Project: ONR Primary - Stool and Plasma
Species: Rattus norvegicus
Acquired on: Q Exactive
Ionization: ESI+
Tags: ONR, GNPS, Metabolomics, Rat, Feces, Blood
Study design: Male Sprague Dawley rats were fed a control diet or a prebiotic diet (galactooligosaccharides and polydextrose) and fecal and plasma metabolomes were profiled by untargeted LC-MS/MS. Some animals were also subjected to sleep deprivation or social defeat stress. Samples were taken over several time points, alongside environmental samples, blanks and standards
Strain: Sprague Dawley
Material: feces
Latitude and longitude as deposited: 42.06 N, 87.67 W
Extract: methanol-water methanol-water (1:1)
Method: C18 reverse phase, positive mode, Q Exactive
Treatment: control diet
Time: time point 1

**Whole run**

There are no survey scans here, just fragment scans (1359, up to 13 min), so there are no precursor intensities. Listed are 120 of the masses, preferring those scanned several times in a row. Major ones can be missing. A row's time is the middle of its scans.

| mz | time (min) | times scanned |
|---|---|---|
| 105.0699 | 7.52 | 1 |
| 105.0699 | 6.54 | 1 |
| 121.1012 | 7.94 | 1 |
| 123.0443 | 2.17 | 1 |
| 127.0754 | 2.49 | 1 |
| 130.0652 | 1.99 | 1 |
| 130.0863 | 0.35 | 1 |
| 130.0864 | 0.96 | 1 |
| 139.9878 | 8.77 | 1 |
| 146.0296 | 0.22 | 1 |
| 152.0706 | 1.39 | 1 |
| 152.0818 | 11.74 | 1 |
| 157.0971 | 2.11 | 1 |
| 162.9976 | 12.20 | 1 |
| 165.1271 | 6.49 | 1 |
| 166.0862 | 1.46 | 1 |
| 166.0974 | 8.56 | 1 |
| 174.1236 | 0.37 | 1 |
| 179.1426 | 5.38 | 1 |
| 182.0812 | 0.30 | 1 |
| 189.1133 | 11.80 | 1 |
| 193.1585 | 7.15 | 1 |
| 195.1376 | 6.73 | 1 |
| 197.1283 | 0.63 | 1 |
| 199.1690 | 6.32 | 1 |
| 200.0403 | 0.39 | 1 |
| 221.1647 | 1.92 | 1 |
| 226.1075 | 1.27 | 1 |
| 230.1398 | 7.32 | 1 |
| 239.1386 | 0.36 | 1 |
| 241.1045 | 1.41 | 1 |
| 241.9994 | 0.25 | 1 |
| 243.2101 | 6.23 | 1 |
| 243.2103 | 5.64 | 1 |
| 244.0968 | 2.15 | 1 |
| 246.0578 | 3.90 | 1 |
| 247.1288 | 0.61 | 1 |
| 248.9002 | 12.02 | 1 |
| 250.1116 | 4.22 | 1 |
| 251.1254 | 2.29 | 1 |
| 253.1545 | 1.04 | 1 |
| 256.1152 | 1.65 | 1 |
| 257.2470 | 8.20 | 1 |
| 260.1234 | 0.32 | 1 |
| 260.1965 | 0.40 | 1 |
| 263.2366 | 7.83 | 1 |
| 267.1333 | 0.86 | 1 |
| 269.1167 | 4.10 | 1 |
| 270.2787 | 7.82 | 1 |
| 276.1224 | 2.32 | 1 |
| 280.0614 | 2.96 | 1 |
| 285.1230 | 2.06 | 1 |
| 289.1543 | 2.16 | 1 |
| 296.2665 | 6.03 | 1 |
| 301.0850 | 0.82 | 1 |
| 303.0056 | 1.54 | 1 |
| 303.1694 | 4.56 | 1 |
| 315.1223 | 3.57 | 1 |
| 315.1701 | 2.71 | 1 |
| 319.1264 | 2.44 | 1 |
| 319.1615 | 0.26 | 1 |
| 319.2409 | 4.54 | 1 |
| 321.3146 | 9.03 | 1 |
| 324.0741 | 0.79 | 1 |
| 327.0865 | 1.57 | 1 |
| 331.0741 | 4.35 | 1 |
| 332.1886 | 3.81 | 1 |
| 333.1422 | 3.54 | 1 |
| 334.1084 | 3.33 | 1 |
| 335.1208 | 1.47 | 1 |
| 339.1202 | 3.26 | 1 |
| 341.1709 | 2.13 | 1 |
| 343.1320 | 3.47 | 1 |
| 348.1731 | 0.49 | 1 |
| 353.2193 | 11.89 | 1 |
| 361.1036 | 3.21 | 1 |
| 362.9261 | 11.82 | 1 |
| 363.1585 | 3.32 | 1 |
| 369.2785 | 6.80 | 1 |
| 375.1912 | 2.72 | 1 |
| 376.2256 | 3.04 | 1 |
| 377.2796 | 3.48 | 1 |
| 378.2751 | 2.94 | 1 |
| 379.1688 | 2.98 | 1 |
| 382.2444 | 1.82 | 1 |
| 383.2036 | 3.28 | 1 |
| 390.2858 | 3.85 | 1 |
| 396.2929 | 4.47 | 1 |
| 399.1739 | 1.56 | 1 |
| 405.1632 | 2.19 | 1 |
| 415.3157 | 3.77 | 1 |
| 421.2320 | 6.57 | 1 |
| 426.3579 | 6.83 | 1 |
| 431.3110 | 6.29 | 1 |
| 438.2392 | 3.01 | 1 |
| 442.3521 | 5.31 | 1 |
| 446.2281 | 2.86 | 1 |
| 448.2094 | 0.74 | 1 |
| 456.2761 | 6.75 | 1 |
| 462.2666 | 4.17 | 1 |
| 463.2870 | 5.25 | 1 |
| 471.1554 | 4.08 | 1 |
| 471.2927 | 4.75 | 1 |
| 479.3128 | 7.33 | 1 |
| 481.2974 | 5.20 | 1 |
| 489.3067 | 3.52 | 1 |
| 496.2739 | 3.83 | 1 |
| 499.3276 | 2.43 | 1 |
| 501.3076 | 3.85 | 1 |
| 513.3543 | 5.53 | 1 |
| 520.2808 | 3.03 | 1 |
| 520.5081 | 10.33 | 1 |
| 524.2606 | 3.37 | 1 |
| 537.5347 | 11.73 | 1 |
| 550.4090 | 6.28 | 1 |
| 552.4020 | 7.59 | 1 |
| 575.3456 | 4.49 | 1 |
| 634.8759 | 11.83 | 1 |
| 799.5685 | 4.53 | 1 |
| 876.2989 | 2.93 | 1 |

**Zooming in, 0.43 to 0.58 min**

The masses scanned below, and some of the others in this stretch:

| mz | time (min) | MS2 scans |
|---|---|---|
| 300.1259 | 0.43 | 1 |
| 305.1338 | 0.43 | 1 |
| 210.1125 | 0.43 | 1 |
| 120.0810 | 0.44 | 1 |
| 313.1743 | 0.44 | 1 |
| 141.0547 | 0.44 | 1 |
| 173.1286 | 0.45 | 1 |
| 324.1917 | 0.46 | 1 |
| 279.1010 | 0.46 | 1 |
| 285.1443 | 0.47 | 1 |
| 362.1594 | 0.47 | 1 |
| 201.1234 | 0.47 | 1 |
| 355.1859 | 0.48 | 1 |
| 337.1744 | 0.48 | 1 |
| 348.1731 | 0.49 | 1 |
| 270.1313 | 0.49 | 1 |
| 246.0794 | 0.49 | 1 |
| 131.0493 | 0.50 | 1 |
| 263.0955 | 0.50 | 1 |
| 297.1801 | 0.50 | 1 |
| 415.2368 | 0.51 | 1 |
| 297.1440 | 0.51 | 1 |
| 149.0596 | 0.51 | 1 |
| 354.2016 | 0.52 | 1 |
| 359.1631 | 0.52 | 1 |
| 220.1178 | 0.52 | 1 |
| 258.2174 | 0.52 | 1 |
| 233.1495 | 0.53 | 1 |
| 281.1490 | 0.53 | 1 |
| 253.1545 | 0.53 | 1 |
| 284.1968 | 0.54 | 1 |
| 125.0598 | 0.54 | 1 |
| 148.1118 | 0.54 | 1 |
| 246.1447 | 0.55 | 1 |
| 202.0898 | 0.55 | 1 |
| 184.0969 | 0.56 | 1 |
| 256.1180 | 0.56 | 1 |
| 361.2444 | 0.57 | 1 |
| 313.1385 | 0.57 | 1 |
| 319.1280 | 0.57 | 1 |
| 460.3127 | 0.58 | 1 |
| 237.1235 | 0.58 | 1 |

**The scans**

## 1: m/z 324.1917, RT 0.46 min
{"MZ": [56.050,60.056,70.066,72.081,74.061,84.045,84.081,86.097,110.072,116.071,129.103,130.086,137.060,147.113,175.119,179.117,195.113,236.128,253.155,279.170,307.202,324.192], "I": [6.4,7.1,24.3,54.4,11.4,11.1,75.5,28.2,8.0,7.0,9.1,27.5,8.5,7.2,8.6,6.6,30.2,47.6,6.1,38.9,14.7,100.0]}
Ion formula probably C16H26N3O4+. The call may need more than this one scan.
Fragment ions: 324.192 C16H26N3O4+ precursor; 279.170 C15H23N2O3+; 253.155 C13H21N2O3+; 236.128 C13H18NO3+; 195.113 C10H15N2O2+; 179.117 C10H15N2O+; 147.113 C6H15N2O2+; 137.060 C8H9O2+; 130.086 C6H12NO2+; 129.103 C6H13N2O+; 116.071 C5H10NO2+; 110.072 C5H8N3+; 86.097 C5H12N+; 84.081 C5H10N+; 84.045 C4H6NO+; 74.061 C3H8NO+; 72.081 C4H10N+; 70.066 C4H8N+; 56.050 C3H6N+

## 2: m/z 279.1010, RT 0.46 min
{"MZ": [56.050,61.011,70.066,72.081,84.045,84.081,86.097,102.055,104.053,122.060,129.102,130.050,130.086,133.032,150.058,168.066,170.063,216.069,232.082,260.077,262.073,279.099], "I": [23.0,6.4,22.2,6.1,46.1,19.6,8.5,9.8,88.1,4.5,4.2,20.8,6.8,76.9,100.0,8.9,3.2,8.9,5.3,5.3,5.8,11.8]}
Putatively gamma-Glutamylmethionine (C10H18N2O5S, [M+H]+): CSCCC(NC(=O)CCC(N)C(=O)O)C(=O)O.
Fragment ions: 279.099 C10H19N2O5S+ precursor; 216.069 C9H14NO3S+; 170.063 C8H12NOS+; 168.066 C8H10NO3+; 150.058 C5H12NO2S+ (*NC(CCSC)C(=O)O); 133.032 C5H9O2S+ (*C(CCSC)C(=O)O); 130.050 C5H8NO3+ (*C(=O)CCC(N)C(=O)O); 122.060 C7H8NO+; 104.053 C4H10NS+; 102.055 C4H8NO2+ (*CCC(N)C(=O)O); 84.045 C4H6NO+; 61.011 C2H5S+; 56.050 C3H6N+

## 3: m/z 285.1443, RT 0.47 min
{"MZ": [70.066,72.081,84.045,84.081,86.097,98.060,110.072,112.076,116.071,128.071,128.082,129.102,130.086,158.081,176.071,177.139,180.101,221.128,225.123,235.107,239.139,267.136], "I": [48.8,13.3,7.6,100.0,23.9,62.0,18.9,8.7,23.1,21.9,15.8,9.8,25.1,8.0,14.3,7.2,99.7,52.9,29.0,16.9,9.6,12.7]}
Losses from the precursor: H2O to 267.136, C2H4O2 to 225.123, CH2O2 + H2O to 221.128. Fragments with one fitting formula: 158.081 C7H12NO3+, 130.086 C6H12NO2+, 129.102 C6H13N2O+, 128.082 C5H10N3O+, 128.071 C6H10NO2+, 116.071 C5H10NO2+, 112.076 C6H10NO+, 110.072 C5H8N3+, 98.060 C5H8NO+, 86.097 C5H12N+, 84.081 C5H10N+, 84.045 C4H6NO+, 72.081 C4H10N+, 70.066 C4H8N+. No formula scored well. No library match.

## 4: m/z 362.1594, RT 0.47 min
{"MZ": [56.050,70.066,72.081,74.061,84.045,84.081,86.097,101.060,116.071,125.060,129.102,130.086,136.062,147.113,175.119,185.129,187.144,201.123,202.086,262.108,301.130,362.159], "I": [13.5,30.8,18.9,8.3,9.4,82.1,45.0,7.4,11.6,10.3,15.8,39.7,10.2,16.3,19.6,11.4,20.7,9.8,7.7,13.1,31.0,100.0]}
Ion formula probably C19H24NO6+. This scan alone may not settle the call.
Fragment ions: 362.159 C19H24NO6+ precursor; 262.108 C14H16NO4+; 202.086 C12H12NO2+; 136.062 C4H10NO4+; 130.086 C6H12NO2+; 125.060 C7H9O2+; 116.071 C5H10NO2+; 101.060 C5H9O2+; 86.097 C5H12N+; 84.081 C5H10N+; 84.045 C4H6NO+; 74.061 C3H8NO+; 72.081 C4H10N+; 70.066 C4H8N+; 56.050 C3H6N+

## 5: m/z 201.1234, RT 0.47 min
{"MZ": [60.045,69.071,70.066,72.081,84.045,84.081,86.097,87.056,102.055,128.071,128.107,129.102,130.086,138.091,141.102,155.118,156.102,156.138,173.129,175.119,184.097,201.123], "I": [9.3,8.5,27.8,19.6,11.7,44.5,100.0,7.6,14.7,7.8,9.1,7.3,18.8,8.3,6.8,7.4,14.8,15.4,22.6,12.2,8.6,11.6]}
Ion formula probably C9H17N2O3+. This scan alone may not settle the call.
Fragment ions: 201.123 C9H17N2O3+ precursor; 184.097 C9H14NO3+; 173.129 C8H17N2O2+; 156.102 C8H14NO2+; 155.118 C8H15N2O+; 141.102 C7H13N2O+; 138.091 C8H12NO+; 130.086 C6H12NO2+; 129.102 C6H13N2O+; 128.107 C7H14NO+; 128.071 C6H10NO2+; 102.055 C4H8NO2+; 87.056 C3H7N2O+; 86.097 C5H12N+; 84.081 C5H10N+; 84.045 C4H6NO+; 72.081 C4H10N+; 70.066 C4H8N+; 69.071 C5H9+; 60.045 C2H6NO+

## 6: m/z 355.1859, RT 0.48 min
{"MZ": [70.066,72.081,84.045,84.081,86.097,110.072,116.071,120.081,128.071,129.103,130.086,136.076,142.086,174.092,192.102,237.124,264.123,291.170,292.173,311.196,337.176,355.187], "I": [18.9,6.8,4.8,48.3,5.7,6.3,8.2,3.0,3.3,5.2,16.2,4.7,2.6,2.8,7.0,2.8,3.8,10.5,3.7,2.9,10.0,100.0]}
C17H27N2O6+; most likely C17H26N2O6 as [M+H]+. No structure assigned.
Fragment ions: 355.187 C17H27N2O6+ precursor; 337.176 C17H25N2O5+; 311.196 C16H27N2O4+; 291.170 C16H23N2O3+; 264.123 C14H18NO4+; 237.124 C12H17N2O3+; 192.102 C11H14NO2+; 174.092 C11H12NO+; 142.086 C7H12NO2+; 136.076 C8H10NO+; 130.086 C6H12NO2+; 129.103 C6H13N2O+; 128.071 C6H10NO2+; 120.081 C8H10N+; 116.071 C5H10NO2+; 86.097 C5H12N+; 84.081 C5H10N+; 84.045 C4H6NO+; 72.081 C4H10N+; 70.066 C4H8N+

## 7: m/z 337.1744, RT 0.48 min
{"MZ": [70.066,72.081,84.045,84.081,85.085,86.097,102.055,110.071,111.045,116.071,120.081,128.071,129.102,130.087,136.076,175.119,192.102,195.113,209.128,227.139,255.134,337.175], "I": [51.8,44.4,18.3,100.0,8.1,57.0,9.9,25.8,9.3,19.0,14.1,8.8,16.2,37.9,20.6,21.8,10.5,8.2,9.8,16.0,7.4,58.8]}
Appears at about the same time as scan 6, and the two masses fit one molecule, C17H26N2O6, as [M+H]+ there and [M+H-H2O]+ here. Without that clue: Fragments with one fitting formula: 136.076 C8H10NO+, 130.087 C6H12NO2+, 129.102 C6H13N2O+, 128.071 C6H10NO2+, 120.081 C8H10N+, 116.071 C5H10NO2+, 111.045 C6H7O2+, 110.071 C5H8N3+, 102.055 C4H8NO2+, 86.097 C5H12N+, 84.081 C5H10N+, 84.045 C4H6NO+, 72.081 C4H10N+, 70.066 C4H8N+. Candidate ion formulas, none certain: C17H25N2O5+, score 0.42; C12H26ClN6O3+, score 0.08. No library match.

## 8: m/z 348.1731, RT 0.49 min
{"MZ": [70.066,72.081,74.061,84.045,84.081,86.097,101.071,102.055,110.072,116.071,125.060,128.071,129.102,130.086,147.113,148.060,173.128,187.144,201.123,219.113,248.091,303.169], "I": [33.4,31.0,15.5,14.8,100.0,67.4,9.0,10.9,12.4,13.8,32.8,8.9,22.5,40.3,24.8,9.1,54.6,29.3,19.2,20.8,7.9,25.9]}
Fragments with one fitting formula: 147.113 C6H15N2O2+, 130.086 C6H12NO2+, 129.102 C6H13N2O+, 128.071 C6H10NO2+, 125.060 C7H9O2+, 116.071 C5H10NO2+, 110.072 C5H8N3+, 102.055 C4H8NO2+, 101.071 C4H9N2O+, 86.097 C5H12N+, 84.081 C5H10N+, 84.045 C4H6NO+, 74.061 C3H8NO+, 72.081 C4H10N+, 70.066 C4H8N+. Candidate ion formulas, none certain: C18H26N3O2S+, score 0.39. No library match.

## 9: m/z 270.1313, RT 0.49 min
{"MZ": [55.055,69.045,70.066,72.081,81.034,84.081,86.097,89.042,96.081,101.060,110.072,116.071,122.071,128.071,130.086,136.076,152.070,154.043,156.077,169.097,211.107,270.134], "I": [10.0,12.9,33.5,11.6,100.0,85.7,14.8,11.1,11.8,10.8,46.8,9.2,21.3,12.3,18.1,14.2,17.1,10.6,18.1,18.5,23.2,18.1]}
Ion formula probably C11H21NNaO5+. Another ion of the same compound would help confirm this.
Fragment ions: 270.134 C11H21NNaO5+ precursor; 152.070 C8H10NO2+; 136.076 C8H10NO+; 130.086 C6H12NO2+; 128.071 C6H10NO2+; 116.071 C5H10NO2+; 101.060 C5H9O2+; 96.081 C6H10N+; 86.097 C5H12N+; 84.081 C5H10N+; 81.034 C5H5O+; 72.081 C4H10N+; 70.066 C4H8N+; 55.055 C4H7+

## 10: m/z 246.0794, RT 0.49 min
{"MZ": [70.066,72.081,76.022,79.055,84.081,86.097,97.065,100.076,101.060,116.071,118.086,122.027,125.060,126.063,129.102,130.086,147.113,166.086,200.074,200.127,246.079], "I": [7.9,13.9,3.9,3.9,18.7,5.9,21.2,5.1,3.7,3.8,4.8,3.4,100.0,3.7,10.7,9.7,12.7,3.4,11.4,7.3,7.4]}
C10H16NO4S+; most likely C10H15NO4S as [M+H]+. No structure assigned.
Fragment ions: 246.079 C10H16NO4S+ precursor; 200.074 C9H14NO2S+; 130.086 C6H12NO2+; 125.060 C7H9O2+; 118.086 C5H12NO2+; 100.076 C5H10NO+; 97.065 C6H9O+; 86.097 C5H12N+; 84.081 C5H10N+; 72.081 C4H10N+; 70.066 C4H8N+

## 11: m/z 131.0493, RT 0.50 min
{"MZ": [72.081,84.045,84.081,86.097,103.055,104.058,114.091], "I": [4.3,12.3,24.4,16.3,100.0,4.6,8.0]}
Losses from the precursor: CO to 103.055. Fragments with one fitting formula: 103.055 C8H7+, 84.081 C5H10N+. No formula scored well. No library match.

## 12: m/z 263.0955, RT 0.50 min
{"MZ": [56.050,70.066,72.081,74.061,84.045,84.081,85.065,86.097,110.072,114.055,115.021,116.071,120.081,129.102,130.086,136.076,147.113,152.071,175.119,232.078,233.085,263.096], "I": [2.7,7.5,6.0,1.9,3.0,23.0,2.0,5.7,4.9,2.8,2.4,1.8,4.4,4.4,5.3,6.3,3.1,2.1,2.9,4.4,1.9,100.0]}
[M+H]+ of C12H14N4OS, probably Thiochrome, CC1=C(CCO)SC2=Nc3nc(C)ncc3CN21.
Fragment ions: 263.096 C12H15N4OS+ precursor; 233.085 C11H13N4S+; 232.078 C11H12N4S+•; 136.076 C8H10NO+; 120.081 C8H10N+; 115.021 C5H7OS+; 110.072 C5H8N3+; 85.065 C5H9O+; 84.081 C5H10N+; 84.045 C4H6NO+; 74.061 C3H8NO+; 72.081 C4H10N+; 70.066 C4H8N+; 56.050 C3H6N+
Chance of each structure for C12H14N4OS [M+H]+: Thiochrome, CC1=C(CCO)SC2=Nc3nc(C)ncc3CN21 (0.90); something else (0.10)

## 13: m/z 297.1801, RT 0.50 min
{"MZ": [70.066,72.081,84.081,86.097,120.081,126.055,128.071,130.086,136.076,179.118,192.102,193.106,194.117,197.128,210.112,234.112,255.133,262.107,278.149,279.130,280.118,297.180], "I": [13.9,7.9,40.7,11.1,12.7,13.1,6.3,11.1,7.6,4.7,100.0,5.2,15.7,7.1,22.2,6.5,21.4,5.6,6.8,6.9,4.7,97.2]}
Ion formula probably C15H25N2O4+.
Fragment ions: 297.180 C15H25N2O4+ precursor; 255.133 C12H19N2O4+; 234.112 C13H16NO3+; 210.112 C11H16NO3+; 197.128 C10H17N2O2+; 194.117 C11H16NO2+; 192.102 C11H14NO2+; 179.118 C10H15N2O+; 136.076 C8H10NO+; 130.086 C6H12NO2+; 128.071 C6H10NO2+; 126.055 C6H8NO2+; 120.081 C8H10N+; 86.097 C5H12N+; 84.081 C5H10N+; 72.081 C4H10N+; 70.066 C4H8N+

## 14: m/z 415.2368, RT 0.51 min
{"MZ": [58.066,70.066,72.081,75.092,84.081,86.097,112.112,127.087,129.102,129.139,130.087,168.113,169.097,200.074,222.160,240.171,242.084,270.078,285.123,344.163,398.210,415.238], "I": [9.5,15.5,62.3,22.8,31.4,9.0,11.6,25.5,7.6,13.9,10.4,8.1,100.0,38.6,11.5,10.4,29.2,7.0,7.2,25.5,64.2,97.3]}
Losses from the precursor: NH3 to 398.210. Candidate ion formulas, none certain: C19H35N4O4S+, score 0.81. The first would be C19H34N4O4S as [M+H]+. Assuming C19H35N4O4S+: fragment formulas: 398.210 C19H32N3O4S+, 344.163 C15H26N3O4S+, 242.084 C11H16NO3S+, 240.171 C12H22N3O2+, 222.160 C12H20N3O+, 200.074 C9H14NO2S+, 169.097 C8H13N2O2+, 168.113 C8H14N3O+, 130.087 C6H12NO2+, 129.139 C7H17N2+, 129.102 C6H13N2O+, 127.087 C6H11N2O+, 112.112 C7H14N+, 86.097 C5H12N+, 84.081 C5H10N+, 75.092 C3H11N2+, 72.081 C4H10N+, 70.066 C4H8N+, 58.066 C3H8N+. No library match.

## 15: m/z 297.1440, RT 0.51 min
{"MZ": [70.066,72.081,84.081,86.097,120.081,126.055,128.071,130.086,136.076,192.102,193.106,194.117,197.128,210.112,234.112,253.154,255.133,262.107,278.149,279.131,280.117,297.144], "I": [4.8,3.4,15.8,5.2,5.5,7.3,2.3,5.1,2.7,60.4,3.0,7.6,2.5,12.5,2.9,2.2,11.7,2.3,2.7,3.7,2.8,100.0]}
C14H21N2O5+; most likely C14H20N2O5 as [M+H]+. No structure assigned. Class: Carboxylic acids and derivatives.
Fragment ions: 297.144 C14H21N2O5+ precursor; 255.133 C12H19N2O4+; 210.112 C11H16NO3+; 197.128 C10H17N2O2+; 194.117 C11H16NO2+; 192.102 C11H14NO2+; 136.076 C8H10NO+; 130.086 C6H12NO2+; 126.055 C6H8NO2+; 120.081 C8H10N+; 86.097 C5H12N+; 84.081 C5H10N+; 72.081 C4H10N+; 70.066 C4H8N+
Chance of each structure for C14H20N2O5 [M+H]+: CC(=O)NC(CCCCn1cc(O)c(=O)cc1C)C(=O)O (in silico) (0.10); CC(=O)NC(CCCCn1ccc(=O)c(O)c1C)C(=O)O (in silico) (0.05); CC(=O)NC(CCCCNCC(=O)c1ccco1)C(=O)O (in silico) (0.03); something else (0.82)

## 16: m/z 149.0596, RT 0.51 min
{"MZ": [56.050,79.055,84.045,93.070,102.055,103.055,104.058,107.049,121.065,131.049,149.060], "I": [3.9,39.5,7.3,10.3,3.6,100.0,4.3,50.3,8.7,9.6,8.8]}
C9H9O2+; most likely C9H8O2 as [M+H]+. No structure assigned.
Fragment ions: 149.060 C9H9O2+ precursor; 131.049 C9H7O+; 121.065 C8H9O+; 107.049 C7H7O+; 103.055 C8H7+; 93.070 C7H9+; 79.055 C6H7+

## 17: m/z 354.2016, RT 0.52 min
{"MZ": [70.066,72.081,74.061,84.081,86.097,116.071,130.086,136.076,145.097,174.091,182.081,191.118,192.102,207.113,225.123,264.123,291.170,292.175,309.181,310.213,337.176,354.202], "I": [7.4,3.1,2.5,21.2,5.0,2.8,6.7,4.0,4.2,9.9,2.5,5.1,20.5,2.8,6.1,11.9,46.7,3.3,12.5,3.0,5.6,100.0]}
Ion formula probably C17H28N3O5+.
Fragment ions: 354.202 C17H28N3O5+ precursor; 337.176 C17H25N2O5+; 310.213 C16H28N3O3+; 309.181 C16H25N2O4+; 291.170 C16H23N2O3+; 264.123 C14H18NO4+; 225.123 C11H17N2O3+; 207.113 C11H15N2O2+; 192.102 C11H14NO2+; 191.118 C11H15N2O+; 182.081 C9H12NO3+; 174.091 C11H12NO+; 145.097 C6H13N2O2+; 136.076 C8H10NO+; 130.086 C6H12NO2+; 116.071 C5H10NO2+; 86.097 C5H12N+; 84.081 C5H10N+; 74.061 C3H8NO+; 72.081 C4H10N+; 70.066 C4H8N+

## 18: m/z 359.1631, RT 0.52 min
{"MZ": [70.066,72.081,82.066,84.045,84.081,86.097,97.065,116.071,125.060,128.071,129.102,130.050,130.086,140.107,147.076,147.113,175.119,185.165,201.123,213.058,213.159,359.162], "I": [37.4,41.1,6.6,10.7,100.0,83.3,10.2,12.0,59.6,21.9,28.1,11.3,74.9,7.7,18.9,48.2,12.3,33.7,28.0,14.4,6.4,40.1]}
Candidate ion formulas, none certain: C16H27N2O5S+, score 0.55. The first would be C16H26N2O5S as [M+H]+. Assuming C16H27N2O5S+: fragments: 213.159 C11H21N2O2+, 213.058 C10H13O3S+, 201.123 C9H17N2O3+, 185.165 C10H21N2O+, 147.113 C6H15N2O2+, 147.076 C5H11N2O3+, 140.107 C8H14NO+, 130.086 C6H12NO2+, 130.050 C5H8NO3+, 129.102 C6H13N2O+, 128.071 C6H10NO2+, 125.060 C7H9O2+, 116.071 C5H10NO2+, 97.065 C6H9O+, 86.097 C5H12N+, 84.081 C5H10N+, 84.045 C4H6NO+, 82.066 C5H8N+, 72.081 C4H10N+, 70.066 C4H8N+. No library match.

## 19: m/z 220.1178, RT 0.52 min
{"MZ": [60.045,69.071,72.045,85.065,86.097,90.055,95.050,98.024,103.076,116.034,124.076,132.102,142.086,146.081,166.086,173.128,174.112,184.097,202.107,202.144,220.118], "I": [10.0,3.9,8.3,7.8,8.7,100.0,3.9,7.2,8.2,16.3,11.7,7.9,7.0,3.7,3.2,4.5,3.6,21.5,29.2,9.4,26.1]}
[M+H]+, C9H17NO5, CC(C)(CO)C(O)C(=O)NCCC(=O)O, pantothenic acid [level 2].
Fragment ions: 220.118 C9H18NO5+ precursor; 202.107 C9H16NO4+; 184.097 C9H14NO3+; 174.112 C8H16NO3+; 166.086 C9H12NO2+; 142.086 C7H12NO2+; 124.076 C7H10NO+; 116.034 C4H6NO3+ (*C(=O)NCCC(=O)O); 103.076 C5H11O2+ (*C(O)C(C)(C)CO); 98.024 C4H4NO2+; 95.050 C6H7O+; 90.055 C3H8NO2+; 86.097 C5H12N+; 85.065 C5H9O+; 72.045 C3H6NO+; 69.071 C5H9+

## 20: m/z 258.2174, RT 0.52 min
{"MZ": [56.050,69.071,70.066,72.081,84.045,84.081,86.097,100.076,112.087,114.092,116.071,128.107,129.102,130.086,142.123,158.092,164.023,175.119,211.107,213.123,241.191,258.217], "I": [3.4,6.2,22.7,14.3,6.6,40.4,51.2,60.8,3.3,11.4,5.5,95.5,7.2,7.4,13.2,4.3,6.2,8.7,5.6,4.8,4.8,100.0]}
Ion formula probably C13H28N3O2+.
Fragment ions: 258.217 C13H28N3O2+ precursor; 241.191 C13H25N2O2+; 158.092 C6H12N3O2+; 142.123 C8H16NO+; 130.086 C6H12NO2+; 129.102 C6H13N2O+; 128.107 C7H14NO+; 116.071 C5H10NO2+; 114.092 C6H12NO+; 100.076 C5H10NO+; 86.097 C5H12N+; 84.081 C5H10N+; 84.045 C4H6NO+; 72.081 C4H10N+; 70.066 C4H8N+; 69.071 C5H9+

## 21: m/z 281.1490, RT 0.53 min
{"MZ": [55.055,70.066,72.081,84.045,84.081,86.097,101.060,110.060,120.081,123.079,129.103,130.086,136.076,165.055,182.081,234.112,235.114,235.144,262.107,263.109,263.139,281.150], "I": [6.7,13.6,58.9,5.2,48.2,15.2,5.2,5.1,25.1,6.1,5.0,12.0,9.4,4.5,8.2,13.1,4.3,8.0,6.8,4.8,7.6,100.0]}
Tentatively Val-Tyr, CC(C)C(N)C(=O)NC(Cc1ccc(O)cc1)C(=O)O or a related isomer (C14H20N2O4, [M+H]+). Class: Carboxylic acids and derivatives.
Fragment ions: 281.150 C14H21N2O4+ precursor; 263.139 C14H19N2O3+; 235.144 C13H19N2O2+; 234.112 C13H16NO3+; 182.081 C9H12NO3+; 165.055 C9H9O3+; 136.076 C8H10NO+; 130.086 C6H12NO2+; 129.103 C6H13N2O+; 120.081 C8H10N+; 110.060 C6H8NO+; 101.060 C5H9O2+; 86.097 C5H12N+; 84.081 C5H10N+; 84.045 C4H6NO+; 72.081 C4H10N+; 70.066 C4H8N+; 55.055 C4H7+

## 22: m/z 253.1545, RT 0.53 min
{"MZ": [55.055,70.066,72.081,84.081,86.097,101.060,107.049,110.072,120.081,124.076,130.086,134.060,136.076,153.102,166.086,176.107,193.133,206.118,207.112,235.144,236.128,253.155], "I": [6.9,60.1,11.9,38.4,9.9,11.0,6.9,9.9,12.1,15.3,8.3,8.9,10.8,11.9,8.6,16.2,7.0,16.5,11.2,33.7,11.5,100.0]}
C13H21N2O3+; most likely C13H20N2O3 as [M+H]+. No structure assigned. This scan alone may not settle the call.
Fragment ions: 253.155 C13H21N2O3+ precursor; 236.128 C13H18NO3+; 235.144 C13H19N2O2+; 207.112 C11H15N2O2+; 206.118 C12H16NO2+; 193.133 C11H17N2O+; 176.107 C11H14NO+; 166.086 C9H12NO2+; 153.102 C8H13N2O+; 136.076 C8H10NO+; 134.060 C8H8NO+; 130.086 C6H12NO2+; 124.076 C7H10NO+; 120.081 C8H10N+; 107.049 C7H7O+; 101.060 C5H9O2+; 86.097 C5H12N+; 84.081 C5H10N+; 72.081 C4H10N+; 70.066 C4H8N+; 55.055 C4H7+
Chance of each structure for C13H20N2O3 [M+H]+: NCCCCNC(Cc1ccc(O)cc1)C(=O)O (0.22); N-(4-aminobutyl)-3-(3,4-dihydroxyphenyl)propanimidic acid, NCCCCNC(=O)CCc1ccc(O)c(O)c1 (0.06); NCCCCNC(=O)C(O)Cc1ccc(O)cc1 (in silico) (0.03); something else (0.69)

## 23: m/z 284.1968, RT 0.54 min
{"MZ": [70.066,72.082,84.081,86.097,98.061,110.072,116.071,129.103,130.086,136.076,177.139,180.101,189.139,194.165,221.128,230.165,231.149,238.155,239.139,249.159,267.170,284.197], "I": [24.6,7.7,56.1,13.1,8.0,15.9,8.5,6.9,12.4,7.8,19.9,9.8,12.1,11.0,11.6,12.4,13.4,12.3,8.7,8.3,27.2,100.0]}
Ion formula probably C14H26N3O3+. This scan alone may not settle the call.
Fragment ions: 284.197 C14H26N3O3+ precursor; 267.170 C14H23N2O3+; 249.159 C14H21N2O2+; 239.139 C12H19N2O3+; 238.155 C12H20N3O2+; 231.149 C14H19N2O+; 230.165 C14H20N3+; 221.128 C12H17N2O2+; 194.165 C11H20N3+; 189.139 C12H17N2+; 177.139 C11H17N2+; 136.076 C8H10NO+; 130.086 C6H12NO2+; 129.103 C6H13N2O+; 116.071 C5H10NO2+; 110.072 C5H8N3+; 98.061 C5H8NO+; 86.097 C5H12N+; 84.081 C5H10N+; 72.082 C4H10N+; 70.066 C4H8N+

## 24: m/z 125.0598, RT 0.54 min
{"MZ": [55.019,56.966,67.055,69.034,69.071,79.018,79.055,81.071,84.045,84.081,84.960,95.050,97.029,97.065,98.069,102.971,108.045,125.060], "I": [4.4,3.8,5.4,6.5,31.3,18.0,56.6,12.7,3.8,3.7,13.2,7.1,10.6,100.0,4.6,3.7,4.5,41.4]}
Ion formula C7H9O2+; adduct and structure open.
Fragment ions: 125.060 C7H9O2+ precursor; 97.065 C6H9O+; 97.029 C5H5O2+; 95.050 C6H7O+; 81.071 C6H9+; 79.055 C6H7+; 79.018 C5H3O+; 69.071 C5H9+; 69.034 C4H5O+; 67.055 C5H7+; 55.019 C3H3O+

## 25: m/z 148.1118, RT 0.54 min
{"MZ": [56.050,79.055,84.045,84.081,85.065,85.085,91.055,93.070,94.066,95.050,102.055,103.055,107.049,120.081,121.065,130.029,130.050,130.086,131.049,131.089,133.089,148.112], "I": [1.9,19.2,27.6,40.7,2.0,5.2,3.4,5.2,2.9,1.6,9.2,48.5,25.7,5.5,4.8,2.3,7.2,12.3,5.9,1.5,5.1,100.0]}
Ion formula C10H14N+; adduct and structure open. Another ion of the same compound would help confirm this.
Fragment ions: 148.112 C10H14N+ precursor; 120.081 C8H10N+; 103.055 C8H7+; 94.066 C6H8N+; 93.070 C7H9+; 91.055 C7H7+; 84.081 C5H10N+; 79.055 C6H7+

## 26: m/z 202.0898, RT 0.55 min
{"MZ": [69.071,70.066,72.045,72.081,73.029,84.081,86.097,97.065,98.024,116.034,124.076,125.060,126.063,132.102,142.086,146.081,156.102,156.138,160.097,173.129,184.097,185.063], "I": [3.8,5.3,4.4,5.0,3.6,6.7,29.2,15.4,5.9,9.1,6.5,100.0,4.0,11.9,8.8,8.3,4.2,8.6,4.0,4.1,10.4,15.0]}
Ion formula C9H16NO2S+; adduct and structure open.
Fragment ions: 185.063 C9H13O2S+; 156.102 C8H14NO2+; 142.086 C7H12NO2+; 132.102 C6H14NO2+; 125.060 C7H9O2+; 124.076 C7H10NO+; 98.024 C4H4NO2+; 97.065 C6H9O+; 86.097 C5H12N+; 84.081 C5H10N+; 72.081 C4H10N+; 72.045 C3H6NO+; 70.066 C4H8N+

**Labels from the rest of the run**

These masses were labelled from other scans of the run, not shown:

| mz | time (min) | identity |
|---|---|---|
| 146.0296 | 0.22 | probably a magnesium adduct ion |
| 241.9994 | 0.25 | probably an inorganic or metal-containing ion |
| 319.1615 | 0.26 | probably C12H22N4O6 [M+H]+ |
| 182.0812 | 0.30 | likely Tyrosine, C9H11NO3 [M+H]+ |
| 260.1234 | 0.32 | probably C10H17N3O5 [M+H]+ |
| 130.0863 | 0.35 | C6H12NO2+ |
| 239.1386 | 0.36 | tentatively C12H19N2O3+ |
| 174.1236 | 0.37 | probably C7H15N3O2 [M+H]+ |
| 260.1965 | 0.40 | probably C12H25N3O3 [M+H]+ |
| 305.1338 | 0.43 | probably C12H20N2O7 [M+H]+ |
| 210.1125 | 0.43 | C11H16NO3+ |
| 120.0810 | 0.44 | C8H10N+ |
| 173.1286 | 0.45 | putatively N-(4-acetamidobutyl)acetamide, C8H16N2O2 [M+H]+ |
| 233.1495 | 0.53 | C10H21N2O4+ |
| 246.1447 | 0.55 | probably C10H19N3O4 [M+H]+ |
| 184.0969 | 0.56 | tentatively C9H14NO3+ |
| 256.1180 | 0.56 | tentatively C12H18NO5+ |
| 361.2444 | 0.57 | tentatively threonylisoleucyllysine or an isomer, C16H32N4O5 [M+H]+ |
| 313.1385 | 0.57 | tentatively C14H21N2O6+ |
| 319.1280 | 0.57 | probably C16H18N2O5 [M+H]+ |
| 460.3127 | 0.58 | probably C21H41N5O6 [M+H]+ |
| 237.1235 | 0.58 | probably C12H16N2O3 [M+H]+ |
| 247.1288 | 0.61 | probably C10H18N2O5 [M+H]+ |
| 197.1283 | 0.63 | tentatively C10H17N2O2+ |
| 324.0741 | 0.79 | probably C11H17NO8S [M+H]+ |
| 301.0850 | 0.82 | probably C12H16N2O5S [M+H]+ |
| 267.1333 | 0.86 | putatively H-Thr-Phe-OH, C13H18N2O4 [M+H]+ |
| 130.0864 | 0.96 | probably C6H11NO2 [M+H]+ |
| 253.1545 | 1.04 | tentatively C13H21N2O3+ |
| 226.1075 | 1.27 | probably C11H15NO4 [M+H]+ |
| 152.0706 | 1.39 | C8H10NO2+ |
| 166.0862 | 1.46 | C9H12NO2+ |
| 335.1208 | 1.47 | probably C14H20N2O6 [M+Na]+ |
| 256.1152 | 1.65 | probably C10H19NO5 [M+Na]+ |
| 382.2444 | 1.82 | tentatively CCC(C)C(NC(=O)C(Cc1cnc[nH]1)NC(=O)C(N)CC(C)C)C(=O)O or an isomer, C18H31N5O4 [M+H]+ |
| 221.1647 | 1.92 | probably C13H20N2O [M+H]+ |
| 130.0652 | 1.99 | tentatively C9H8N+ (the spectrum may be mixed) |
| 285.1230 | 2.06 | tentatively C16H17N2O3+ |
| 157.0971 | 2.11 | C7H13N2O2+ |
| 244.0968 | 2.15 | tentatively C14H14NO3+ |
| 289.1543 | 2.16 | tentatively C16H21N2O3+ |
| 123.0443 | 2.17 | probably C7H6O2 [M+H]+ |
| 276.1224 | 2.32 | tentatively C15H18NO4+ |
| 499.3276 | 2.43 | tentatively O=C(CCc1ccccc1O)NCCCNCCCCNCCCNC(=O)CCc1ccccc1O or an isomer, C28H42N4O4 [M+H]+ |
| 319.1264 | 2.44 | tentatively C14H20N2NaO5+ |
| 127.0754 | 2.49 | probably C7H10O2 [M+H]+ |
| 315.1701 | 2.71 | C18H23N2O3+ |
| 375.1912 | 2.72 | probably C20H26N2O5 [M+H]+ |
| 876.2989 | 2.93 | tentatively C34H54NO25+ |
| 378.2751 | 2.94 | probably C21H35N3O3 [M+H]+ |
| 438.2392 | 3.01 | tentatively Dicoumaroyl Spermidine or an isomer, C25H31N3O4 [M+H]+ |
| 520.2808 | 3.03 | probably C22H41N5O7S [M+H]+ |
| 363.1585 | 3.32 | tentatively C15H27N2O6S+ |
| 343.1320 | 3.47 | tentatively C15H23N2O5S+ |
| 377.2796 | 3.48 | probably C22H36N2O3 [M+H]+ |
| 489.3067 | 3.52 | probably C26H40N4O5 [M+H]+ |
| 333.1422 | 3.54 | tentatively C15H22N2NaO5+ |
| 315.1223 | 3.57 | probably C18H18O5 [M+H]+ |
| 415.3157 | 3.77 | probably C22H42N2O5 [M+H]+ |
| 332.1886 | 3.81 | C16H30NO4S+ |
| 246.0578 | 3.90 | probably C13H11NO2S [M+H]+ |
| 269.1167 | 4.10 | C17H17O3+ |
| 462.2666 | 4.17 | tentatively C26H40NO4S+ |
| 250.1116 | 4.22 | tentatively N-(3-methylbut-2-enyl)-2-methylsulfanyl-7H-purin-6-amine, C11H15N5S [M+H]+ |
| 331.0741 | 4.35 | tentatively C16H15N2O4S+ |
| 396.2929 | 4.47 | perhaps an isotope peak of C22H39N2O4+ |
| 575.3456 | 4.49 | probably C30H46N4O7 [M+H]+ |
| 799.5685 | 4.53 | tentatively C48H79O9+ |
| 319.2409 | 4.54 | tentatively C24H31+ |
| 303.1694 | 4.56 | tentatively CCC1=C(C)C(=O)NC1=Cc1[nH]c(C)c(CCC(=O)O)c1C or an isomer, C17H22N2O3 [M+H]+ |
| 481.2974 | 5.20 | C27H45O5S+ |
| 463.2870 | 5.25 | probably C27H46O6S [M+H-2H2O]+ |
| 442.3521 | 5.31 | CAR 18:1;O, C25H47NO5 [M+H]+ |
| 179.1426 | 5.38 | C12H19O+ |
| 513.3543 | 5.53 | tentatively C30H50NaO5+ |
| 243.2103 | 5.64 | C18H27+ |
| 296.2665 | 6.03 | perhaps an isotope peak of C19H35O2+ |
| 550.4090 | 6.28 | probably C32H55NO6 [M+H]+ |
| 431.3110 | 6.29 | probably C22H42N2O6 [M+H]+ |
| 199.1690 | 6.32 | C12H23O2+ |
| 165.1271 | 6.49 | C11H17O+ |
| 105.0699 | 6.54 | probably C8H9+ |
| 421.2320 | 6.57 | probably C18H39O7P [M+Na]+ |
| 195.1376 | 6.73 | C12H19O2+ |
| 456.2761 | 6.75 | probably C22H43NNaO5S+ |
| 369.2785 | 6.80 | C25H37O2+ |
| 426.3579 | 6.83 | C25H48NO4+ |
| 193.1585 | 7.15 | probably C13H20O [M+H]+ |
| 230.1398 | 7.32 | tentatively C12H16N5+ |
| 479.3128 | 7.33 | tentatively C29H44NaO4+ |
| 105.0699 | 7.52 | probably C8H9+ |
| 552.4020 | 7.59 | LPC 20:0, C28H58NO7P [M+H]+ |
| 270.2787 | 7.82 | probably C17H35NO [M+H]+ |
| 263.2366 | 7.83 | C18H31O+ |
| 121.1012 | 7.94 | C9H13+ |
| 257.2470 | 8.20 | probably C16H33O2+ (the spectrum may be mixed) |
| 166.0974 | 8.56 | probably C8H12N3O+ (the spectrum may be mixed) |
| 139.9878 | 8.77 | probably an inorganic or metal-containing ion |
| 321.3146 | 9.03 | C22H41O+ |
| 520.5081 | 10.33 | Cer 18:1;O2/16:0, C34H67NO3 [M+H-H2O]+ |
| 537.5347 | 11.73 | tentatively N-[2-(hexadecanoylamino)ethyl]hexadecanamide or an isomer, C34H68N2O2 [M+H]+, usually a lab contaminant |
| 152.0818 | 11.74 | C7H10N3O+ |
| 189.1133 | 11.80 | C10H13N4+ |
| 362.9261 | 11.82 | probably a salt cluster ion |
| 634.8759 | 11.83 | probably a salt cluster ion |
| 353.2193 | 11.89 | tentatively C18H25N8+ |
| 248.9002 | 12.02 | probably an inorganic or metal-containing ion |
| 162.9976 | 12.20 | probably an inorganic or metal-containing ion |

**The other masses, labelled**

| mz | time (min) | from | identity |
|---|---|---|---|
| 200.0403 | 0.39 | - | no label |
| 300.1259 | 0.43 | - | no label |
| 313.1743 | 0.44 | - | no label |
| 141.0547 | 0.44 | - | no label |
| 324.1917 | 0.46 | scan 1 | tentatively C16H26N3O4+ |
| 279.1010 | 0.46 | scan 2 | putatively gamma-Glutamylmethionine, C10H18N2O5S [M+H]+ |
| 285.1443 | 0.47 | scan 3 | no label |
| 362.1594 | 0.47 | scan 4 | tentatively C19H24NO6+ |
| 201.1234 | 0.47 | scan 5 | tentatively C9H17N2O3+ |
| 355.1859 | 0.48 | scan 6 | probably C17H26N2O6 [M+H]+ |
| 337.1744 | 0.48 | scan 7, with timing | probably [M+H-H2O]+ of the molecule that gives 355.1859 (C17H26N2O6) |
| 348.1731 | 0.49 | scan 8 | no label |
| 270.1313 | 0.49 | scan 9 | tentatively C11H21NNaO5+ |
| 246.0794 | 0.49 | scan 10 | probably C10H15NO4S [M+H]+ |
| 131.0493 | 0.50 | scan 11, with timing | probably [M+H-H2O]+ of the molecule that gives 149.0596 (C9H8O2) |
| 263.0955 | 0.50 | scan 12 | likely Thiochrome, C12H14N4OS [M+H]+ |
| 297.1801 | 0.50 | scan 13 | tentatively C15H25N2O4+ |
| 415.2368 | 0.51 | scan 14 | no label |
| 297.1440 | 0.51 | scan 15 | probably C14H20N2O5 [M+H]+ |
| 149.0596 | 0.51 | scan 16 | probably C9H8O2 [M+H]+ |
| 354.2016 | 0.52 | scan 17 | tentatively C17H28N3O5+ |
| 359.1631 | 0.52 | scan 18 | no label |
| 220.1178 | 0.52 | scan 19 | putatively pantothenic acid, C9H17NO5 [M+H]+ |
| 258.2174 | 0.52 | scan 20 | tentatively C13H28N3O2+ |
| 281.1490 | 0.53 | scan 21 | tentatively Val-Tyr or an isomer, C14H20N2O4 [M+H]+ |
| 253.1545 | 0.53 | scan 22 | probably C13H20N2O3 [M+H]+ |
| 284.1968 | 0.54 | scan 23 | tentatively C14H26N3O3+ |
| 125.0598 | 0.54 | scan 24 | C7H9O2+ |
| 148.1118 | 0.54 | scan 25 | probably C10H14N+ |
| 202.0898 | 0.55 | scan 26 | C9H16NO2S+ |
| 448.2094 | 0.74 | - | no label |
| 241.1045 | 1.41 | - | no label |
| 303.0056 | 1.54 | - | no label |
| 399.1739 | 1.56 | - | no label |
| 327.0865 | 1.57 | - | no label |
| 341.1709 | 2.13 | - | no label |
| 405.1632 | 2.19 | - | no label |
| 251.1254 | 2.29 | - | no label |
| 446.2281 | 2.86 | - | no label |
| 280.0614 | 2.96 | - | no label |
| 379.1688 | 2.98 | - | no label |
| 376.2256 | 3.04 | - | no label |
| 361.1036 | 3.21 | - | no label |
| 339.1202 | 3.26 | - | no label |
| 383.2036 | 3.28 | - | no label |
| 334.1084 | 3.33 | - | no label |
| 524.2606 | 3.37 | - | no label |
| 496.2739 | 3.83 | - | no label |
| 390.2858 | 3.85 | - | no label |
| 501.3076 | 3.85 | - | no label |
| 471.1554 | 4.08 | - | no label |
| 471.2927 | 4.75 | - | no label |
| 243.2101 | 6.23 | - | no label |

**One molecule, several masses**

- At 0.48 min, 2 masses probably come from one molecule, C17H26N2O6: 355.1859 [M+H]+ and 337.1744 [M+H-H2O]+.
- At 0.51 min, 2 masses probably come from one molecule, C9H8O2: 149.0596 [M+H]+ and 131.0493 [M+H-H2O]+.